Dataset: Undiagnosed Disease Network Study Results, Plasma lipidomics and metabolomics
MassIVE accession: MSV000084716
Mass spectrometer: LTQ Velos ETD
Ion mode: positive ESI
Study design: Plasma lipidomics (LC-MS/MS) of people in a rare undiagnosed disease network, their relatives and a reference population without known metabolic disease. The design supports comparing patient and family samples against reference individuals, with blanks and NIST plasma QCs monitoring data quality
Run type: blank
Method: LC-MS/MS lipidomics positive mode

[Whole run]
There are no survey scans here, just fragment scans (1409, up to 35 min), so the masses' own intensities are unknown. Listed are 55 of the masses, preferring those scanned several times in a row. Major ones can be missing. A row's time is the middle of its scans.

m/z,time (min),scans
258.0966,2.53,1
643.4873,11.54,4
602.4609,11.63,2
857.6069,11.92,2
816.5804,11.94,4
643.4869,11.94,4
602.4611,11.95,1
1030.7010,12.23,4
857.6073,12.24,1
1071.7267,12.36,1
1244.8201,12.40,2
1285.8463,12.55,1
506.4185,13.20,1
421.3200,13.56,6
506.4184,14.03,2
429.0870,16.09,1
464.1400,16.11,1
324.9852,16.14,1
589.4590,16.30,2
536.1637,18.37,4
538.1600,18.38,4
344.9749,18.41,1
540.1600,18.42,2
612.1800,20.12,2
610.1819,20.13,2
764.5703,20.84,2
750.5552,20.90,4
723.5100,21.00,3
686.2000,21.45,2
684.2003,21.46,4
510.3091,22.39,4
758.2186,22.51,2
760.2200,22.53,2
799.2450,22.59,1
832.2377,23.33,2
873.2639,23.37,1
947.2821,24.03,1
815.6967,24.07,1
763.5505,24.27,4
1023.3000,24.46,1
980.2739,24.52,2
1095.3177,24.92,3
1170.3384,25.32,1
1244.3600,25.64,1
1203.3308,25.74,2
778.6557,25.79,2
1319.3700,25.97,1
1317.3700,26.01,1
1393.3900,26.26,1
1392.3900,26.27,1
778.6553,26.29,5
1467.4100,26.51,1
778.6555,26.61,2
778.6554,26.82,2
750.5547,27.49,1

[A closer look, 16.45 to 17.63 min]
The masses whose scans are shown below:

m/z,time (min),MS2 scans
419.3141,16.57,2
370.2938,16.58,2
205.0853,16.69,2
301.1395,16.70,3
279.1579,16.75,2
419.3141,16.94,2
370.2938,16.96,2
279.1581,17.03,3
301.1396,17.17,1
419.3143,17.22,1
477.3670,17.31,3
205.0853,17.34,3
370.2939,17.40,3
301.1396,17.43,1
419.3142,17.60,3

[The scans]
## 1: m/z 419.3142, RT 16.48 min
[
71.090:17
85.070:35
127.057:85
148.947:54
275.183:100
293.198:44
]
Best ion formula, uncertain: C26H43O4+. This scan alone may not settle the call. Some main peaks are unassigned, so the spectrum may be mixed.

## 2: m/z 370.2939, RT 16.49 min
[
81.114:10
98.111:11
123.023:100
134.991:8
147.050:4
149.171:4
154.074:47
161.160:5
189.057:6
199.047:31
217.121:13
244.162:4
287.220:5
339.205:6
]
Best ion formula, uncertain: C21H40NO4+. This scan alone may not settle the call.

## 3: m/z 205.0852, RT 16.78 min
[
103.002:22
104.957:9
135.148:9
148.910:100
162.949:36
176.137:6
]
Best ion formula, uncertain: C12H13O3+. This scan alone may not settle the call. Some main peaks are unassigned, so the spectrum may be mixed.

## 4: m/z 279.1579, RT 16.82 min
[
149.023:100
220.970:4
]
Likely formula C16H22O4 ([M+H]+, ion C16H23O4+). (p = 0.76).
Chance of each structure for C16H22O4 [M+H]+:
  Diisobutyl phthalate, CC(C)COC(=O)c1ccccc1C(=O)OCC(C)C: 26%
  Dibutyl phthalate, CCCCOC(=O)c1ccccc1C(=O)OCCCC: 7%
  Octyl hydrogen phthalate, CCCCCCCCOC(=O)c1ccccc1C(=O)O: 6%
  other: 61%
Peaks:
  149.023 C8H5O3+

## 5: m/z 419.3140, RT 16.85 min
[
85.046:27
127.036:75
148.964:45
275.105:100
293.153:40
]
Best ion formula, uncertain: C26H43O4+. This scan alone may not settle the call. Some main peaks are unassigned, so the spectrum may be mixed.

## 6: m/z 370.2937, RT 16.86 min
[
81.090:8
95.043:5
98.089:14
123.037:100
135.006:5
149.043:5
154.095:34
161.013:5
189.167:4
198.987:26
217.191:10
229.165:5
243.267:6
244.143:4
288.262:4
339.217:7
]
Best ion formula, uncertain: C21H40NO4+. This scan alone may not settle the call. Some main peaks are unassigned, so the spectrum may be mixed.

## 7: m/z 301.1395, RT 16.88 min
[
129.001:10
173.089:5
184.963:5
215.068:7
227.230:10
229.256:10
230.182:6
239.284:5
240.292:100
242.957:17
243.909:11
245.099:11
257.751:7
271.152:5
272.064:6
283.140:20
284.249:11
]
The ion is C16H22NaO4+. Another ion of the same compound would help confirm this.

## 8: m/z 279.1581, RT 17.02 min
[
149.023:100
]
Likely formula C16H22O4 ([M+H]+, ion C16H23O4+). (p = 0.89).
Chance of each structure for C16H22O4 [M+H]+:
  Diisobutyl phthalate, CC(C)COC(=O)c1ccccc1C(=O)OCC(C)C: 23%
  Octyl hydrogen phthalate, CCCCCCCCOC(=O)c1ccccc1C(=O)O: 7%
  Dibutyl phthalate, CCCCOC(=O)c1ccccc1C(=O)OCCCC: 6%
  other: 64%
Peaks:
  149.023 C8H5O3+

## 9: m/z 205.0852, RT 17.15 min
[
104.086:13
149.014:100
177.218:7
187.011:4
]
Best ion formula, uncertain: C12H13O3+. This scan alone may not settle the call. Some main peaks are unassigned, so the spectrum may be mixed.

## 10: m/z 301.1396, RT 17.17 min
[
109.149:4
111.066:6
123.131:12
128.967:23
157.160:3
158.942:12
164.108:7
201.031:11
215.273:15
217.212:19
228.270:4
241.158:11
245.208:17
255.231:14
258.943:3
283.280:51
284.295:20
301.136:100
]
Low-mass fragments fit 164.108 C10H14NO+, 111.066 C4H7N4+.

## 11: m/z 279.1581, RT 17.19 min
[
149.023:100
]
Likely formula C16H22O4 ([M+H]+, ion C16H23O4+). (p = 0.89).
Chance of each structure for C16H22O4 [M+H]+:
  Diisobutyl phthalate, CC(C)COC(=O)c1ccccc1C(=O)OCC(C)C: 26%
  Octyl hydrogen phthalate, CCCCCCCCOC(=O)c1ccccc1C(=O)O: 6%
  Dibutyl phthalate, CCCCOC(=O)c1ccccc1C(=O)OCCCC: 6%
  other: 62%
Peaks:
  149.023 C8H5O3+

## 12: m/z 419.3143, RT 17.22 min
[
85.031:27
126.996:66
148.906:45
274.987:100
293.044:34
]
The ion is C26H43O4+. This scan alone may not settle the call. Some main peaks are unassigned, so the spectrum may be mixed.

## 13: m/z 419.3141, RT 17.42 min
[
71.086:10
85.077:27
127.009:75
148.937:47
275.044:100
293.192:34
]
Best ion formula, uncertain: C26H43O4+. This scan alone may not settle the call. Some main peaks are unassigned, so the spectrum may be mixed.

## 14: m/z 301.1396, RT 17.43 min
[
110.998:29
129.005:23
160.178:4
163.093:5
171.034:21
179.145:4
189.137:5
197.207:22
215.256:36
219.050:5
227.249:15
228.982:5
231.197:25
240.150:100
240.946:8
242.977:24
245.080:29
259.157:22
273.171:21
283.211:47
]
The ion is C16H22NaO4+. Another ion of the same compound would help confirm this.

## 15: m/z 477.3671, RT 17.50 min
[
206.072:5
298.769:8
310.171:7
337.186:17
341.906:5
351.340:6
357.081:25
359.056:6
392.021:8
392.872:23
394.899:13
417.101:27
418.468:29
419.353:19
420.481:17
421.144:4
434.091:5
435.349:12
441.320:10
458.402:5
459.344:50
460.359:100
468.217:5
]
Best ion formula, uncertain: C28H49N2O4+. Some main peaks are unassigned, so the spectrum may be mixed.

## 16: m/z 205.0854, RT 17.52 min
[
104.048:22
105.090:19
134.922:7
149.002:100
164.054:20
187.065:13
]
Best ion formula, uncertain: C12H13O3+. This scan alone may not settle the call. Some main peaks are unassigned, so the spectrum may be mixed.

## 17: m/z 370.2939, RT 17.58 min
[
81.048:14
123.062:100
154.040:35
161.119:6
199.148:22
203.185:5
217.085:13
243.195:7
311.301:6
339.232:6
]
Best ion formula, uncertain: C21H40NO4+. This scan alone may not settle the call.

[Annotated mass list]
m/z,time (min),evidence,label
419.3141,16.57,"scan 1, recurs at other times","tentatively C26H43O4+ (the spectrum may be mixed) (perhaps background, or a peak's tail)"
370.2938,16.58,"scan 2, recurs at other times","tentatively C21H40NO4+ (perhaps background, or a peak's tail)"
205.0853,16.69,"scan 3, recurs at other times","tentatively C12H13O3+ (the spectrum may be mixed) (perhaps background, or a peak's tail)"
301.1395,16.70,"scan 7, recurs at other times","probably C16H22NaO4+ (perhaps background, or a peak's tail)"
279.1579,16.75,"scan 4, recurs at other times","probably C16H22O4 [M+H]+ (perhaps background, or a peak's tail)"
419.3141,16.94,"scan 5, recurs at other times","tentatively C26H43O4+ (the spectrum may be mixed) (perhaps background, or a peak's tail)"
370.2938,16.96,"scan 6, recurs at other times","tentatively C21H40NO4+ (the spectrum may be mixed) (perhaps background, or a peak's tail)"
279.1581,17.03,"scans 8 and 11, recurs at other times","probably C16H22O4 [M+H]+ (perhaps background, or a peak's tail)"
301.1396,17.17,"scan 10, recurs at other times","unknown (perhaps background, or a peak's tail)"
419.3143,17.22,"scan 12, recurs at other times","probably C26H43O4+ (the spectrum may be mixed) (perhaps background, or a peak's tail)"
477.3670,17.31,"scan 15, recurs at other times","tentatively C28H49N2O4+ (the spectrum may be mixed) (perhaps background, or a peak's tail)"
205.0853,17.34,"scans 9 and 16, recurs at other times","tentatively C12H13O3+ (the spectrum may be mixed) (perhaps background, or a peak's tail)"
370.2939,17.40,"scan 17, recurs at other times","tentatively C21H40NO4+ (perhaps background, or a peak's tail)"
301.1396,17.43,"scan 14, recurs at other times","probably C16H22NaO4+ (perhaps background, or a peak's tail)"
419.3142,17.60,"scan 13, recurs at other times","tentatively C26H43O4+ (the spectrum may be mixed) (perhaps background, or a peak's tail)"